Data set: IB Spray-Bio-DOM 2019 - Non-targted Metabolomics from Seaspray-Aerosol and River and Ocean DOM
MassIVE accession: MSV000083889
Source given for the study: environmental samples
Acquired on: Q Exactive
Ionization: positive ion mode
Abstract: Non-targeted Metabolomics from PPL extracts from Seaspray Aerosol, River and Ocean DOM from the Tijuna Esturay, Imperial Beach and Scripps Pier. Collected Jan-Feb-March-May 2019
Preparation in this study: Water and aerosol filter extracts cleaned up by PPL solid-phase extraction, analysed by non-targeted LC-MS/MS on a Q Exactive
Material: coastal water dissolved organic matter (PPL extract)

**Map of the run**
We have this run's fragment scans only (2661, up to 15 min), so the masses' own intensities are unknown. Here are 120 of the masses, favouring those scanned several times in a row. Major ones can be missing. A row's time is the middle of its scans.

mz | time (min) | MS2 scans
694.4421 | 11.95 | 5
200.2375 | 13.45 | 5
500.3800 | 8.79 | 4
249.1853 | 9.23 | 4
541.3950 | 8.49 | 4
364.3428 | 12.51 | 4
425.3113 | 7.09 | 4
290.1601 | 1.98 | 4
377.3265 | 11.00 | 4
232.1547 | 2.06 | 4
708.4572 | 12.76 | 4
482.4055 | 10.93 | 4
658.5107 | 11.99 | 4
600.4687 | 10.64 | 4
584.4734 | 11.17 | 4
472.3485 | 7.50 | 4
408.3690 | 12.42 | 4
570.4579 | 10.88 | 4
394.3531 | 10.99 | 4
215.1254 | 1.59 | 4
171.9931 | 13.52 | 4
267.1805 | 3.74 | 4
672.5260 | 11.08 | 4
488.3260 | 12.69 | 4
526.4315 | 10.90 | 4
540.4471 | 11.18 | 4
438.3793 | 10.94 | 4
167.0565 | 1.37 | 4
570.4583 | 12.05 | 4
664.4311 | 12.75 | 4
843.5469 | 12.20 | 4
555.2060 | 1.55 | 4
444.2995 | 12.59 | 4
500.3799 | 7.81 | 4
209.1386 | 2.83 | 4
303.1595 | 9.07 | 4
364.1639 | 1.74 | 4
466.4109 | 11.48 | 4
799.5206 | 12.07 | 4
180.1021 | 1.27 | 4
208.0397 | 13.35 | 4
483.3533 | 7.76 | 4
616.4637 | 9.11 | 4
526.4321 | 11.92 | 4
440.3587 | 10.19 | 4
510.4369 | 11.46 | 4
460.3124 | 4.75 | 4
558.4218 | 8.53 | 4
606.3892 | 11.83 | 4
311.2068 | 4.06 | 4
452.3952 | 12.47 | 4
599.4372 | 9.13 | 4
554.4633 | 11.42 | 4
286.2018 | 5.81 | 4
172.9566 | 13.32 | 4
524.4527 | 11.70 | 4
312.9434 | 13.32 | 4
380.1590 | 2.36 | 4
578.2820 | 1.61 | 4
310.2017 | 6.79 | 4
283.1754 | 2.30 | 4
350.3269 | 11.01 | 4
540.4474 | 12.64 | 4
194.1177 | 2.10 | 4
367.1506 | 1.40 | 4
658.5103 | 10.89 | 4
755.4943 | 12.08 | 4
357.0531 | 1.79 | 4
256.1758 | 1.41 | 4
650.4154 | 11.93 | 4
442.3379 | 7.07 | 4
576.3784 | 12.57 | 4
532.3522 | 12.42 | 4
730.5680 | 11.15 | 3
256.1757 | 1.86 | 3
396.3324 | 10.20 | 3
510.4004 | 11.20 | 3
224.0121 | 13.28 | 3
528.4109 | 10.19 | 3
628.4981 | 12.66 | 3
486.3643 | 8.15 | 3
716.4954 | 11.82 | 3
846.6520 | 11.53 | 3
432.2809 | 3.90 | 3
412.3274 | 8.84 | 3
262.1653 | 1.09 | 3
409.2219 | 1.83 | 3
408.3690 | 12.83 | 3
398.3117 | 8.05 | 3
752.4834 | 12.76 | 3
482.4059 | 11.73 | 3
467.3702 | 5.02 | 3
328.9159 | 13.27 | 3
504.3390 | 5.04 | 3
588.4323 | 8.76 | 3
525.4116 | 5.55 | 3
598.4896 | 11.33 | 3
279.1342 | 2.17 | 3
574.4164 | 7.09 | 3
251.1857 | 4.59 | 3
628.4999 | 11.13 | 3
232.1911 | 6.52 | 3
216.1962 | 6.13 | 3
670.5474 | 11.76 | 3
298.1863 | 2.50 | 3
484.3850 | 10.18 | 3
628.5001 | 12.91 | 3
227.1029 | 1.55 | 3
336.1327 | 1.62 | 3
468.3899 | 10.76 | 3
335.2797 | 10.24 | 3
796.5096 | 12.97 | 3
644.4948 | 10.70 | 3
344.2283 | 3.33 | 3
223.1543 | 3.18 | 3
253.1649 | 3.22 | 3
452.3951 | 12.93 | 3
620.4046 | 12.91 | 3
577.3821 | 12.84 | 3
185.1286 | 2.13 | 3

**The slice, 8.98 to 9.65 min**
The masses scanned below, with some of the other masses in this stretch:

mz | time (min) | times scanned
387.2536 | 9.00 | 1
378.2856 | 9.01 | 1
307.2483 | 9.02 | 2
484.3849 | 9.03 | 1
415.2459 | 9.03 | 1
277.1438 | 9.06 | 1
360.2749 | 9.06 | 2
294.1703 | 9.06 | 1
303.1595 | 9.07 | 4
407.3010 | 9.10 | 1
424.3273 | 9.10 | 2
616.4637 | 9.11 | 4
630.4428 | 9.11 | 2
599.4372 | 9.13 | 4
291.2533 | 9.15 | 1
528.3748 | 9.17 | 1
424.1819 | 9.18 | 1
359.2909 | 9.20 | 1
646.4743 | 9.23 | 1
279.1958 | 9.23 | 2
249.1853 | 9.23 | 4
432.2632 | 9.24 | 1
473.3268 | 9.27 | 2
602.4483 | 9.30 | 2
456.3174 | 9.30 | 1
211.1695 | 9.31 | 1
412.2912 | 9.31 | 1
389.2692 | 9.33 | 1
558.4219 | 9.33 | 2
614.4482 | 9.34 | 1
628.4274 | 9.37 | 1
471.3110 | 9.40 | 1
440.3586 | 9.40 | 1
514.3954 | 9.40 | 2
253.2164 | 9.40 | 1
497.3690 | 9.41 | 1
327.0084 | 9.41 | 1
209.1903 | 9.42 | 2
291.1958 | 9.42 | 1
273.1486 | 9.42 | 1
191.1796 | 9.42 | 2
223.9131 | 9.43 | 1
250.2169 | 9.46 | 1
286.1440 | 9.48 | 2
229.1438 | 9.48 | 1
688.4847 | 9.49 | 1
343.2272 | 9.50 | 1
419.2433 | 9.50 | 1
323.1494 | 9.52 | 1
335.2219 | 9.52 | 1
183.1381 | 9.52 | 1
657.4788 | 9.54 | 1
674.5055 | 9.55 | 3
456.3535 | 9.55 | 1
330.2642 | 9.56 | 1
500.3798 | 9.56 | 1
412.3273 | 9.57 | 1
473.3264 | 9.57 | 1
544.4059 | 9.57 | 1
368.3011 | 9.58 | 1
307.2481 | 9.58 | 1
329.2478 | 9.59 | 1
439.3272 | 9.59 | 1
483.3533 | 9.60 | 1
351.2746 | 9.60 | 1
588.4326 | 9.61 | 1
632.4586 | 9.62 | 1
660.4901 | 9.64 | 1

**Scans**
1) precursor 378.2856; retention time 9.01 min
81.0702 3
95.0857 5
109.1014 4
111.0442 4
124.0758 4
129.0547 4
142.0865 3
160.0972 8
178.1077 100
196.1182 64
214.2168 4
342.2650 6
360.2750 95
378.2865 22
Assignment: Tentatively CCCCCCCCCCCC(=O)N(C)CC(O)C(O)C(O)C(O)CO or a related isomer (C19H39NO6, [M+H]+). Confidence 0.50.
Peak formulas, by exact mass: 378.2865 C19H40NO6+ precursor; 360.2750 C19H38NO5+; 342.2650 C19H36NO4+; 196.1182 C7H18NO5+; 178.1077 C7H16NO4+; 160.0972 C7H14NO3+; 124.0758 C7H10NO+; 95.0857 C7H11+
Possible structures for C19H39NO6 [M+H]+ (probability): CCCCCCCCCCCC(=O)N(C)CC(O)C(O)C(O)C(O)CO: 0.41; something else: 0.59

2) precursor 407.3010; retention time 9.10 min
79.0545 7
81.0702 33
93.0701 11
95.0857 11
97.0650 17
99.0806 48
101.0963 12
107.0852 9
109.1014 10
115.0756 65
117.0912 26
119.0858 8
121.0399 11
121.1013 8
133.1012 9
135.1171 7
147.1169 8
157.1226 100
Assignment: Ion C21H43O7+, likely [M+H]+ of C21H42O7; structure open. Confidence 0.74.
Peak formulas, by exact mass: 157.1226 C9H17O2+; 147.1169 C11H15+; 135.1171 C10H15+; 121.1013 C9H13+; 119.0858 C9H11+; 117.0912 C6H13O2+; 115.0756 C6H11O2+; 109.1014 C8H13+; 107.0852 C8H11+; 101.0963 C6H13O+; 99.0806 C6H11O+; 97.0650 C6H9O+; 95.0857 C7H11+; 93.0701 C7H9+; 81.0702 C6H9+; 79.0545 C6H7+
Possible structures for C21H42O7 [M+H]+ (probability): C=CCOCC(C)OCC(C)OCC(C)OCC(C)OCC(C)OCC(C)O: 0.46; something else: 0.54

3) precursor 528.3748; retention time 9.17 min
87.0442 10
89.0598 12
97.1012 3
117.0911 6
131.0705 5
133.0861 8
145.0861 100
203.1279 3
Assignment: Ion C25H54NO10+, likely [M+NH4]+ of C25H50O10; structure open. Confidence 0.82.
Peak formulas, by exact mass: 145.0861 C7H13O3+; 131.0705 C6H11O3+; 117.0911 C6H13O2+; 89.0598 C4H9O2+; 87.0442 C4H7O2+

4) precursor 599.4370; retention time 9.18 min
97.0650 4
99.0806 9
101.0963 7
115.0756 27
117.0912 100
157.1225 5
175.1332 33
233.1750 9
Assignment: Tentatively PPG (10), CC(O)COC(C)COC(C)COC(C)COC(C)COC(C)COC(C)COC(C)COC(C)COC(C)CO (C30H62O11, [M+H]+). Confidence 0.51.
Peak formulas, by exact mass: 233.1750 C12H25O4+; 175.1332 C9H19O3+; 157.1225 C9H17O2+; 117.0912 C6H13O2+; 115.0756 C6H11O2+; 101.0963 C6H13O+; 99.0806 C6H11O+; 97.0650 C6H9O+
Possible structures for C30H62O11 [M+H]+ (probability): PPG (10), CC(O)COC(C)COC(C)COC(C)COC(C)COC(C)COC(C)COC(C)COC(C)COC(C)CO: 0.51; CC(O)COC(C)COC(C)COC(C)COC(C)COCC(C)OCC(C)OCC(C)OCC(C)OCC(C)O: 0.09; something else: 0.40

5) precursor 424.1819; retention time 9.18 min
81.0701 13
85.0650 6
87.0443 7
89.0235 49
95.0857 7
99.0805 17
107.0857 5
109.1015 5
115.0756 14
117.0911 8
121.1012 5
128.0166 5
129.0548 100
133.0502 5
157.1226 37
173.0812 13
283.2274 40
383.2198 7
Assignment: Ion C17H30NO11+, likely [M+NH4]+ of C17H26O11; structure open. Confidence 0.78.
Peak formulas, by exact mass: 173.0812 C8H13O4+; 157.1226 C9H17O2+; 133.0502 C5H9O4+; 129.0548 C6H9O3+; 121.1012 C9H13+; 117.0911 C6H13O2+; 115.0756 C6H11O2+; 109.1015 C8H13+; 107.0857 C8H11+; 99.0805 C6H11O+; 95.0857 C7H11+; 89.0235 C3H5O3+; 87.0443 C4H7O2+; 85.0650 C5H9O+; 81.0701 C6H9+
Possible structures for C17H26O11 [M+NH4]+ (probability): C=CCOC(=O)OCCOCCOC(=O)OCCOCCOC(=O)OCC=C (in silico): 0.14; something else: 0.86

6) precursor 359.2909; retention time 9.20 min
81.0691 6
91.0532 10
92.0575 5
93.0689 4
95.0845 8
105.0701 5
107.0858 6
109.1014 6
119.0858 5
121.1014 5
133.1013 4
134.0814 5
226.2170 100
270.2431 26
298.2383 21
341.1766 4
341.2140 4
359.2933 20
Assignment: Best ion formula, uncertain: C19H39N2O4+. Confidence 0.51.
Peak formulas, by exact mass: 359.2933 C19H39N2O4+ precursor; 298.2383 C17H32NO3+; 270.2431 C16H32NO2+; 226.2170 C14H28NO+; 134.0814 C5H12NO3+; 121.1014 C9H13+; 119.0858 C9H11+; 109.1014 C8H13+; 107.0858 C8H11+; 105.0701 C8H9+; 81.0691 C6H9+
Possible structures for C19H38N2O4 [M+H]+ (probability): CCCCCCCCCCCC(=O)NCCN(CCO)CCC(=O)O: 0.19; CCCCCCCCCCCC(=O)NCCN(CCO)C(C)C(=O)O: 0.06; something else: 0.75

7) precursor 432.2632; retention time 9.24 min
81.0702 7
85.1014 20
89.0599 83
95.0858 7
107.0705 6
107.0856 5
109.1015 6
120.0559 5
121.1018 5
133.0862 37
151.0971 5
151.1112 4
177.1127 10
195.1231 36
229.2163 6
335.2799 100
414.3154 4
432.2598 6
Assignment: Tentatively CCCCCCCCCCOCCOCCOCCOCCOS(=O)(=O)O or a related isomer (C18H38O8S, [M+NH4]+). Confidence 0.62.
Peak formulas, by exact mass: 432.2598 C18H42NO8S+ precursor; 335.2799 C18H39O5+; 229.2163 C14H29O2+; 195.1231 C8H19O5+; 177.1127 C8H17O4+; 151.1112 C10H15O+; 151.0971 C6H15O4+; 121.1018 C9H13+; 109.1015 C8H13+; 107.0856 C8H11+; 107.0705 C4H11O3+; 95.0858 C7H11+; 89.0599 C4H9O2+; 85.1014 C6H13+; 81.0702 C6H9+

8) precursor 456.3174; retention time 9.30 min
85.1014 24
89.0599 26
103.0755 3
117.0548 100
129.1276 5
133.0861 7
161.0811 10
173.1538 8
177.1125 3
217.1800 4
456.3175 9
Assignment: Likely CCCCCCOCCOCCOCCOCCOCCOCCOCC(=O)OC (C21H42O9, [M+NH4]+). Confidence 0.74.
Peak formulas, by exact mass: 456.3175 C21H46NO9+ precursor; 173.1538 C10H21O2+ from *CCOCCOCCCCCC; 161.0811 C7H13O4+ from *CCOCCOCC(=O)OC; 129.1276 C8H17O+ from *CCOCCCCCC; 117.0548 C5H9O3+ from *CCOCC(=O)OC; 89.0599 C4H9O2+; 85.1014 C6H13+ from *CCCCCC
Possible structures for C21H42O9 [M+NH4]+ (probability): CCCCCCOCCOCCOCCOCCOCCOCCOCC(=O)OC: 0.74; something else: 0.26

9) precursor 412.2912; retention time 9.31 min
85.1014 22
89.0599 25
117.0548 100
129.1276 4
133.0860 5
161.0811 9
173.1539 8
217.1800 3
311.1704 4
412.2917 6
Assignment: Likely CCCCCCOCCOCCOCCOCCOCCOCC(=O)OC (C19H38O8, [M+NH4]+). Confidence 0.74.
Peak formulas, by exact mass: 412.2917 C19H42NO8+ precursor; 173.1539 C10H21O2+ from *CCOCCOCCCCCC; 161.0811 C7H13O4+ from *CCOCCOCC(=O)OC; 129.1276 C8H17O+ from *CCOCCCCCC; 117.0548 C5H9O3+ from *CCOCC(=O)OC; 89.0599 C4H9O2+; 85.1014 C6H13+ from *CCCCCC
Possible structures for C19H38O8 [M+NH4]+ (probability): CCCCCCOCCOCCOCCOCCOCCOCC(=O)OC: 0.74; something else: 0.26

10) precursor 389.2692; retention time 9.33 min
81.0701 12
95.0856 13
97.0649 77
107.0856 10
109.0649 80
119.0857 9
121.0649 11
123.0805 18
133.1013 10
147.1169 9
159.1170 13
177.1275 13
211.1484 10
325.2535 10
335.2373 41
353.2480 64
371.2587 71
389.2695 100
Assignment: Tentatively 12beta-Hydroxy-3-oxochol-4-en-24-oic Acid, CC(CCC(=O)O)C1CCC2C3CCC4=CC(=O)CCC4(C)C3CC(O)C12C or a related isomer (C24H36O4, [M+H]+). Confidence 0.51.
Peak formulas, by exact mass: 389.2695 C24H37O4+ precursor; 371.2587 C24H35O3+; 353.2480 C24H33O2+; 335.2373 C24H31O+; 325.2535 C23H33O+; 211.1484 C16H19+; 177.1275 C12H17O+; 159.1170 C12H15+; 147.1169 C11H15+; 123.0805 C8H11O+; 121.0649 C8H9O+; 119.0857 C9H11+; 109.0649 C7H9O+; 107.0856 C8H11+; 97.0649 C6H9O+; 95.0856 C7H11+; 81.0701 C6H9+
Possible structures for C24H36O4 [M+H]+ (probability): 12beta-Hydroxy-3-oxochol-4-en-24-oic Acid, CC(CCC(=O)O)C1CCC2C3CCC4=CC(=O)CCC4(C)C3CC(O)C12C: 0.34; 7alpha-hydroxy-3-oxochol-4-en-24-oate, CC(CCC(=O)O)C1CCC2C3C(O)CC4=CC(=O)CCC4(C)C3CCC12C: 0.09; CC(CCC(=O)O)C1CCC2C3CCC4=CC(=O)CCC4(C)C3(O)CCC12C: 0.06; 6beta-Hydroxy-3-oxochol-4-en-24-oic Acid, CC(CCC(=O)O)C1CCC2C3CC(O)C4=CC(=O)CCC4(C)C3CCC12C: 0.06; something else: 0.45

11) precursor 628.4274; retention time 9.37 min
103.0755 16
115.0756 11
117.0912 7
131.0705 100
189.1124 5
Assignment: Ion C30H62NO12+, likely [M+NH4]+ of C30H58O12; structure open. Confidence 0.78.
Peak formulas, by exact mass: 189.1124 C9H17O4+; 131.0705 C6H11O3+; 117.0912 C6H13O2+; 115.0756 C6H11O2+; 103.0755 C5H11O2+

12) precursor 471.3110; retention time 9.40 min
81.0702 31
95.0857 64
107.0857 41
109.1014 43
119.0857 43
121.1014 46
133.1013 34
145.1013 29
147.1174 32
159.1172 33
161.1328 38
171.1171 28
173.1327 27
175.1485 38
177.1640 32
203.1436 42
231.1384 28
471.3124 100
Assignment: Best ion formula, uncertain: C29H43O5+. This spectrum alone may not be enough to confirm it. Confidence 0.66.
Peak formulas, by exact mass: 471.3124 C29H43O5+ precursor; 231.1384 C15H19O2+; 203.1436 C14H19O+; 177.1640 C13H21+; 175.1485 C13H19+; 173.1327 C13H17+; 171.1171 C13H15+; 161.1328 C12H17+; 159.1172 C12H15+; 147.1174 C11H15+; 145.1013 C11H13+; 121.1014 C9H13+; 119.0857 C9H11+; 109.1014 C8H13+; 107.0857 C8H11+; 95.0857 C7H11+; 81.0702 C6H9+

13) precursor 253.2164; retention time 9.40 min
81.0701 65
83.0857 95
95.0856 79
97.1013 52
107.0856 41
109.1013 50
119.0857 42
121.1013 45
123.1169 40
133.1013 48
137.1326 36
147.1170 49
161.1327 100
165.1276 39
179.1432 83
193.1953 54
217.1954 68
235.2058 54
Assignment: Composition C16H29O2+; not identified further. Confidence 1.00.
Peak formulas, by exact mass: 235.2058 C16H27O+; 217.1954 C16H25+; 193.1953 C14H25+; 179.1432 C12H19O+; 165.1276 C11H17O+; 137.1326 C10H17+; 123.1169 C9H15+; 121.1013 C9H13+; 119.0857 C9H11+; 109.1013 C8H13+; 107.0856 C8H11+; 97.1013 C7H13+; 95.0856 C7H11+; 83.0857 C6H11+; 81.0701 C6H9+

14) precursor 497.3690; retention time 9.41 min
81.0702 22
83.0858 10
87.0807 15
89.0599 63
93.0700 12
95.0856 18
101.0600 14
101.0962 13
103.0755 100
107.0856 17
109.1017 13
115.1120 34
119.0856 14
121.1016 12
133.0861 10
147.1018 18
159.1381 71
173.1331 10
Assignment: Best ion formula, uncertain: C25H53O9+. Confidence 0.75.
Peak formulas, by exact mass: 173.1331 C13H17+; 159.1381 C9H19O2+; 147.1018 C7H15O3+; 121.1016 C9H13+; 119.0856 C9H11+; 115.1120 C7H15O+; 109.1017 C8H13+; 107.0856 C8H11+; 103.0755 C5H11O2+; 101.0962 C6H13O+; 101.0600 C5H9O2+; 95.0856 C7H11+; 93.0700 C7H9+; 89.0599 C4H9O2+; 87.0807 C5H11O+; 83.0858 C6H11+; 81.0702 C6H9+

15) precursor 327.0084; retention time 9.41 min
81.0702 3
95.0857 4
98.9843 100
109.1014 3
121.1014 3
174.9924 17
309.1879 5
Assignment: Best ion formula, uncertain: C9H19Cl3O4P+. Confidence 0.80.
Peak formulas, by exact mass: 95.0857 C7H11+
Possible structures for C9H18Cl3O4P [M+H]+ (probability): Tris(2-chloropropyl) phosphate, CC(Cl)COP(=O)(OCC(C)Cl)OCC(C)Cl: 0.36; Tris(1-chloro-2-propyl)phosphate, CC(CCl)OP(=O)(OC(C)CCl)OC(C)CCl: 0.17; bis(1-chloropropan-2-yl) 2-chloropropyl phosphate, CC(Cl)COP(=O)(OC(C)CCl)OC(C)CCl: 0.06; 1-chloropropan-2-yl bis(2-chloropropyl) phosphate, CC(Cl)COP(=O)(OCC(C)Cl)OC(C)CCl: 0.04; Tris(3-chloropropyl) phosphate, O=P(OCCCCl)(OCCCCl)OCCCCl: 0.04; something else: 0.33

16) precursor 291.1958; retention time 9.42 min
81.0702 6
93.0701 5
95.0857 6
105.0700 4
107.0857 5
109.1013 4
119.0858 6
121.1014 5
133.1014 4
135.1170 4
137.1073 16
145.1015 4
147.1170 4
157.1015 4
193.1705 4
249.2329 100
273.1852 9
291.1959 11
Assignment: Composition C18H27O3+; not identified further. Much of the strong signal is not assigned to this ion.

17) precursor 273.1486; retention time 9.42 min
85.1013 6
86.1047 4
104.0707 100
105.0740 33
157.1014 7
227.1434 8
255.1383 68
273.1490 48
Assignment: Ion C17H21O3+, likely [M+H]+ of C17H20O3; structure open.

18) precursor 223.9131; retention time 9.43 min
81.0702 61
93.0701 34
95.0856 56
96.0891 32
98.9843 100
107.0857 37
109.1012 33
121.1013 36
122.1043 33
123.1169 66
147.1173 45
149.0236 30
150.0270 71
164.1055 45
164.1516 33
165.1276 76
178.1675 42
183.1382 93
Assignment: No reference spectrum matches. Formula: undetermined.

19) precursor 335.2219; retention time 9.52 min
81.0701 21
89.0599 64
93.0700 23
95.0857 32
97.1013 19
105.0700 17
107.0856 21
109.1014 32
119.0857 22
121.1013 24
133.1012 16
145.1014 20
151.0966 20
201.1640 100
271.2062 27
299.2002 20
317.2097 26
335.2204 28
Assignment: Ion C20H31O4+, likely [M+H]+ of C20H30O4; structure open. Confidence 0.92.
Peak formulas, by exact mass: 335.2204 C20H31O4+ precursor; 299.2002 C20H27O2+; 271.2062 C19H27O+; 201.1640 C15H21+; 151.0966 C6H15O4+; 145.1014 C11H13+; 121.1013 C9H13+; 119.0857 C9H11+; 109.1014 C8H13+; 107.0856 C8H11+; 105.0700 C8H9+; 97.1013 C7H13+; 95.0857 C7H11+; 93.0700 C7H9+; 81.0701 C6H9+
Possible structures for C20H30O4 [M+H]+ (probability): CC(C)C1(O)C=C2C(=O)CC3C(C)(C(=O)O)CCCC3(C)C2CC1: 0.08; CC1(C(=O)O)CCCC2(C)C3CC4OC(C)(C)C4(O)C=C3CCC12: 0.04; something else: 0.88

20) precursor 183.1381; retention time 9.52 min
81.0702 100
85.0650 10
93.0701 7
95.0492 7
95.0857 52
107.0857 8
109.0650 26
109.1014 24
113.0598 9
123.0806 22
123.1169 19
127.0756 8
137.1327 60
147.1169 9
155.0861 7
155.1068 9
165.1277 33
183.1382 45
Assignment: Composition C11H19O2+; not identified further. Confidence 1.00.
Peak formulas, by exact mass: 183.1382 C11H19O2+ precursor; 165.1277 C11H17O+; 155.1068 C9H15O2+; 147.1169 C11H15+; 137.1327 C10H17+; 127.0756 C7H11O2+; 123.1169 C9H15+; 123.0806 C8H11O+; 113.0598 C6H9O2+; 109.1014 C8H13+; 109.0650 C7H9O+; 107.0857 C8H11+; 95.0857 C7H11+; 95.0492 C6H7O+; 93.0701 C7H9+; 85.0650 C5H9O+; 81.0702 C6H9+

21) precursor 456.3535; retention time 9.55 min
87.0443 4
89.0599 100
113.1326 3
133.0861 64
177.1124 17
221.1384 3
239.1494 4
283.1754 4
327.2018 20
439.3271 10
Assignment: Ion C22H50NO8+, likely [M+NH4]+ of C22H46O8; structure open. Confidence 0.98.
Peak formulas, by exact mass: 439.3271 C22H47O8+; 327.2018 C14H31O8+; 177.1124 C8H17O4+; 89.0599 C4H9O2+
Possible structures for C22H46O8 [M+NH4]+ (probability): CCCCCCCCOCCOCCOCCOCCOCCOCCOCCO: 0.47; CCCCC(CC)COCCOCCOCCOCCOCCOCCOCCO: 0.09; something else: 0.44

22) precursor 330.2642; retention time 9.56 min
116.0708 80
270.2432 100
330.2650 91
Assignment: Composition C18H36NO4+; not identified further. Confidence 1.00. Likely class: Carboxylic acids and derivatives.
Peak formulas, by exact mass: 330.2650 C18H36NO4+ precursor; 270.2432 C16H32NO2+; 116.0708 C5H10NO2+
Possible structures for C18H35NO4 [M+H]+ (probability): 3-[2-carboxyethyl(dodecyl)amino]propanoic acid, CCCCCCCCCCCCN(CCC(=O)O)CCC(=O)O: 0.07; CCCCCCCCCCCCNC(C(=O)O)C(C)OC(C)=O: 0.05; something else: 0.88

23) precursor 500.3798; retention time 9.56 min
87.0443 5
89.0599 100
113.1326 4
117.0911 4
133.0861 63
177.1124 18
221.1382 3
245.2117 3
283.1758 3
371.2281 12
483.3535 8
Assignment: Ion C24H54NO9+, likely [M+NH4]+ of C24H50O9; structure open. Confidence 1.00. Likely class: Organooxygen compounds.
Peak formulas, by exact mass: 483.3535 C24H51O9+; 371.2281 C16H35O9+; 177.1124 C8H17O4+; 117.0911 C6H13O2+; 89.0599 C4H9O2+; 87.0443 C4H7O2+
Possible structures for C24H50O9 [M+NH4]+ (probability): CCCCCCCCOCCOCCOCCOCCOCCOCCOCCOCCO: 0.47; CCCCC(CC)COCCOCCOCCOCCOCCOCCOCCOCCO: 0.05; something else: 0.48

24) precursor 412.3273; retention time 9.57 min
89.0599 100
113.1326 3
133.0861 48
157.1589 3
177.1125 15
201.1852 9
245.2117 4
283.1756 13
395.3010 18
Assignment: Ion C20H46NO7+, likely [M+NH4]+ of C20H42O7; structure open. Confidence 0.99.
Peak formulas, by exact mass: 395.3010 C20H43O7+; 283.1756 C12H27O7+; 201.1852 C12H25O2+; 177.1125 C8H17O4+; 89.0599 C4H9O2+
Possible structures for C20H42O7 [M+NH4]+ (probability): CCCCCCCCOCCOCCOCCOCCOCCOCCO: 0.38; CCCCC(CC)COCCOCCOCCOCCOCCOCCO: 0.04; something else: 0.58

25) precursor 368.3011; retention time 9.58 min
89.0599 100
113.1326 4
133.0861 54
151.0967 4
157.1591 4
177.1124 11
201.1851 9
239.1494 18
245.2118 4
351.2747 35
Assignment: Ion C18H42NO6+, likely [M+NH4]+ of C18H38O6; structure open. Confidence 0.96. Likely class: Organooxygen compounds.
Peak formulas, by exact mass: 351.2747 C18H39O6+; 239.1494 C10H23O6+; 201.1851 C12H25O2+; 177.1124 C8H17O4+; 151.0967 C6H15O4+; 113.1326 C8H17+; 89.0599 C4H9O2+
Possible structures for C18H38O6 [M+NH4]+ (probability): 3,6,9,12,15-Pentaoxatricosan-1-ol, CCCCCCCCOCCOCCOCCOCCOCCO: 0.29; CCC(C)CCCCOCCOCCOCCOCCOCCO: 0.11; something else: 0.60

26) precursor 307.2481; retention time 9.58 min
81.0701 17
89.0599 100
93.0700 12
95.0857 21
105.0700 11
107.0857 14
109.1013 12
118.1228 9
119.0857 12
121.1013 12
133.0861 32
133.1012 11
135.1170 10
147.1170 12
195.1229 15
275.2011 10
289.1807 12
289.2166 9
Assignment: Ion C16H35O5+, likely [M+H]+ of C16H34O5; structure open. Confidence 0.97.
Peak formulas, by exact mass: 195.1229 C8H19O5+; 147.1170 C11H15+; 135.1170 C10H15+; 121.1013 C9H13+; 119.0857 C9H11+; 109.1013 C8H13+; 107.0857 C8H11+; 105.0700 C8H9+; 95.0857 C7H11+; 93.0700 C7H9+; 89.0599 C4H9O2+; 81.0701 C6H9+

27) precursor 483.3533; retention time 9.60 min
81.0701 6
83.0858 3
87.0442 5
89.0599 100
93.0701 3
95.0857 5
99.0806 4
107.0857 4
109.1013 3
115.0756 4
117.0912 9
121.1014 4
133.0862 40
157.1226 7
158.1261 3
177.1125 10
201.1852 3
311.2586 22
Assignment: Elutes with scan 23, and together they fit one molecule, C24H50O9, as [M+NH4]+ there and [M+H]+ here. So this ion is probably C24H51O9+.
Peak formulas, by exact mass: 177.1125 C8H17O4+; 157.1226 C9H17O2+; 117.0912 C6H13O2+; 95.0857 C7H11+; 89.0599 C4H9O2+; 87.0442 C4H7O2+; 81.0701 C6H9+
Possible structures for C24H50O9 [M+H]+ (probability): CCCCCCCCOCCOCCOCCOCCOCCOCCOCCOCCO: 0.20; something else: 0.80

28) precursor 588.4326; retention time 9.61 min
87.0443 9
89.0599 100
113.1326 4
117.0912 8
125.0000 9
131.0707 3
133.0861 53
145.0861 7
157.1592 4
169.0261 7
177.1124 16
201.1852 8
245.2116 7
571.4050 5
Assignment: Ion C28H62NO11+, likely [M+NH4]+ of C28H58O11; structure open. Confidence 0.93.
Peak formulas, by exact mass: 571.4050 C28H59O11+; 245.2116 C14H29O3+; 201.1852 C12H25O2+; 177.1124 C8H17O4+; 157.1592 C10H21O+; 145.0861 C7H13O3+; 117.0912 C6H13O2+; 113.1326 C8H17+; 89.0599 C4H9O2+; 87.0443 C4H7O2+
Possible structures for C28H58O11 [M+NH4]+ (probability): CCCCCCCCOCCOCCOCCOCCOCCOCCOCCOCCOCCOCCO: 0.35; CCCCC(CC)COCCOCCOCCOCCOCCOCCOCCOCCOCCOCCO: 0.07; something else: 0.58

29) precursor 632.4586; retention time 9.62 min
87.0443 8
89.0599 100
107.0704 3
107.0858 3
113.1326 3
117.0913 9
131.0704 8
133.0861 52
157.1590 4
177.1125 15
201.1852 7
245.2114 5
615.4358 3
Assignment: Ion C30H66NO12+, likely [M+NH4]+ of C30H62O12; structure open. Confidence 0.75.
Peak formulas, by exact mass: 245.2114 C14H29O3+; 201.1852 C12H25O2+; 177.1125 C8H17O4+; 157.1590 C10H21O+; 131.0704 C6H11O3+; 117.0913 C6H13O2+; 89.0599 C4H9O2+; 87.0443 C4H7O2+
Possible structures for C30H62O12 [M+NH4]+ (probability): CCCCCCCCOCCOCCOCCOCCOCCOCCOCCOCCOCCOCCOCCO: 0.37; something else: 0.63

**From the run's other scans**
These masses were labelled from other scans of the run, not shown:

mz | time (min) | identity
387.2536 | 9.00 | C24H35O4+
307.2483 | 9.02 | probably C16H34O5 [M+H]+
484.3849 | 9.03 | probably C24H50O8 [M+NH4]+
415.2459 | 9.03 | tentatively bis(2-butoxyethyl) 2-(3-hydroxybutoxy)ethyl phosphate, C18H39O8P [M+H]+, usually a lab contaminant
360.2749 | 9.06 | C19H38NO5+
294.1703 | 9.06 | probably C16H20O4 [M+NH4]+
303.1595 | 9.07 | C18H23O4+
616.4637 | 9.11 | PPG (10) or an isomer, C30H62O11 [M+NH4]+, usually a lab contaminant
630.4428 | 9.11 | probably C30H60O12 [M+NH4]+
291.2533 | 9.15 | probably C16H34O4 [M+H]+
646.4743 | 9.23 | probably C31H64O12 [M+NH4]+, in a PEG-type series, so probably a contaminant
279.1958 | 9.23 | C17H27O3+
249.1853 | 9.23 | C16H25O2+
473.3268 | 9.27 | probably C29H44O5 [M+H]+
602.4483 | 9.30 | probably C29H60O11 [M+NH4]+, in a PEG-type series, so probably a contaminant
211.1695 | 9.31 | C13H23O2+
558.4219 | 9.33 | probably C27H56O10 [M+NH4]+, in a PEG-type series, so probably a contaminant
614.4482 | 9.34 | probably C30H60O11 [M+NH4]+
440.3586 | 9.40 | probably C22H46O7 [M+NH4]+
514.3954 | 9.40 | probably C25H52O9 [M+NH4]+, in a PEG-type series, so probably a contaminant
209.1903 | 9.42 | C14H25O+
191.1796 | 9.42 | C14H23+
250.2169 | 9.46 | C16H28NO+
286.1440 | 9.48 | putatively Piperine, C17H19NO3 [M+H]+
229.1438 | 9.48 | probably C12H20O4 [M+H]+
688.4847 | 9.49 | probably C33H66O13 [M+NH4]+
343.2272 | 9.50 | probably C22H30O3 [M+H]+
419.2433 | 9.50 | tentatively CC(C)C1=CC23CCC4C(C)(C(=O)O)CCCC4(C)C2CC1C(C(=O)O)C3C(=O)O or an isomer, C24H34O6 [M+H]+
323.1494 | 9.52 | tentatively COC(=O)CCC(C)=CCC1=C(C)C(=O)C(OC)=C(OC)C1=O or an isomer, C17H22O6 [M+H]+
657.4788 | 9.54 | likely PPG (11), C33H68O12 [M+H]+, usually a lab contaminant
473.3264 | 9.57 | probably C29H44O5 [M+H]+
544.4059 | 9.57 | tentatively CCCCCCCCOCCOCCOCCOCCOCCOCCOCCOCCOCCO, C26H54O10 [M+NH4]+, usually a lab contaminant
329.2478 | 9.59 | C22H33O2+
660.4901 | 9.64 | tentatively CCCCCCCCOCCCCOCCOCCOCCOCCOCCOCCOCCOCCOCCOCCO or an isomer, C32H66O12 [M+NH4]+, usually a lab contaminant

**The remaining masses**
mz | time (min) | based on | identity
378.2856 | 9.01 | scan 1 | tentatively CCCCCCCCCCCC(=O)N(C)CC(O)C(O)C(O)C(O)CO or an isomer, C19H39NO6 [M+H]+, usually a lab contaminant
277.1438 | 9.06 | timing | probably [M+H]+ of the molecule that gives 294.1703 (C16H20O4)
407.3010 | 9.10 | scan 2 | probably C21H42O7 [M+H]+
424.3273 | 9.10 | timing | probably [M+NH4]+ of the molecule that gives 407.3010 (C21H42O7)
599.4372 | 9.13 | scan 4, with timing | probably [M+H]+ of the molecule that gives 616.4637 (PPG (10) or an isomer), usually a lab contaminant
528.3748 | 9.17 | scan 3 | probably C25H50O10 [M+NH4]+
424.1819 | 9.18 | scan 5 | probably C17H26O11 [M+NH4]+
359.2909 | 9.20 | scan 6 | tentatively C19H39N2O4+
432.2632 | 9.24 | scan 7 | tentatively CCCCCCCCCCOCCOCCOCCOCCOS(=O)(=O)O or an isomer, C18H38O8S [M+NH4]+, usually a lab contaminant
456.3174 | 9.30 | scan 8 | likely CCCCCCOCCOCCOCCOCCOCCOCCOCC(=O)OC, C21H42O9 [M+NH4]+, usually a lab contaminant
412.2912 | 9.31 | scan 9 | likely CCCCCCOCCOCCOCCOCCOCCOCC(=O)OC, C19H38O8 [M+NH4]+, usually a lab contaminant
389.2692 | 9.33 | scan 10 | tentatively 12beta-Hydroxy-3-oxochol-4-en-24-oic Acid or an isomer, C24H36O4 [M+H]+
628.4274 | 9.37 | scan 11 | probably C30H58O12 [M+NH4]+
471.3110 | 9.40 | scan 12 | tentatively C29H43O5+
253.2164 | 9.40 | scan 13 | C16H29O2+
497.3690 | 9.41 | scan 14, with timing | probably [M+H]+ of the molecule that gives 514.3954 (C25H52O9), in a PEG-type series, so probably a contaminant
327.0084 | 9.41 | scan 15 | tentatively C9H19Cl3O4P+
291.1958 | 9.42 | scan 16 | probably C18H27O3+ (the spectrum may be mixed)
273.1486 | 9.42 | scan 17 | probably C17H20O3 [M+H]+
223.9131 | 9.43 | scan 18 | unknown
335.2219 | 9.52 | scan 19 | probably C20H30O4 [M+H]+
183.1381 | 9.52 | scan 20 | C11H19O2+
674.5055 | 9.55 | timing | probably [M+NH4]+ of the molecule that gives 657.4788 (likely PPG (11)), usually a lab contaminant
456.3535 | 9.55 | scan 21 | probably C22H46O8 [M+NH4]+, in a PEG-type series, so probably a contaminant
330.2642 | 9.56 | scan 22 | C18H36NO4+
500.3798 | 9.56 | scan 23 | probably C24H50O9 [M+NH4]+, in a PEG-type series, so probably a contaminant
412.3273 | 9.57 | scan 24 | probably C20H42O7 [M+NH4]+, in a PEG-type series, so probably a contaminant
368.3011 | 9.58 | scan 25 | probably C18H38O6 [M+NH4]+, in a PEG-type series, so probably a contaminant
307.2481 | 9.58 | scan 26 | probably C16H34O5 [M+H]+
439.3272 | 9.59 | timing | probably [M+H]+ of the molecule that gives 456.3535 (C22H46O8), in a PEG-type series, so probably a contaminant
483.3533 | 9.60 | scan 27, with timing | probably [M+H]+ of the molecule that gives 500.3798 (C24H50O9), in a PEG-type series, so probably a contaminant
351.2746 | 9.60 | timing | probably [M+H]+ of the molecule that gives 368.3011 (C18H38O6), in a PEG-type series, so probably a contaminant
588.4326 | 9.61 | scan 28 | probably C28H58O11 [M+NH4]+, in a PEG-type series, so probably a contaminant
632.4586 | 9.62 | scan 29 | probably C30H62O12 [M+NH4]+, in a PEG-type series, so probably a contaminant

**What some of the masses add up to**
- At 9.06 min, 2 masses probably come from one molecule, C16H20O4: 294.1703 [M+NH4]+ and 277.1438 [M+H]+.
- At 9.10 min, 2 masses probably come from one molecule, C21H42O7: 407.3010 [M+H]+ and 424.3273 [M+NH4]+.
- At 9.11 min, 2 masses probably come from one molecule, PPG (10) or an isomer (C30H62O11), usually a lab contaminant: 616.4637 [M+NH4]+ and 599.4372 [M+H]+.
- At 9.40 min, 2 masses probably come from one molecule, C25H52O9, in a PEG-type series, so probably a contaminant: 514.3954 [M+NH4]+ and 497.3690 [M+H]+.
- At 9.54 min, 2 masses probably come from one molecule, likely PPG (11) (C33H68O12), usually a lab contaminant: 657.4788 [M+H]+ and 674.5055 [M+NH4]+.
- At 9.55 min, 2 masses probably come from one molecule, C22H46O8, in a PEG-type series, so probably a contaminant: 456.3535 [M+NH4]+ and 439.3272 [M+H]+.
- At 9.56 min, 2 masses probably come from one molecule, C24H50O9, in a PEG-type series, so probably a contaminant: 500.3798 [M+NH4]+ and 483.3533 [M+H]+.
- At 9.58 min, 2 masses probably come from one molecule, C18H38O6, in a PEG-type series, so probably a contaminant: 368.3011 [M+NH4]+ and 351.2746 [M+H]+.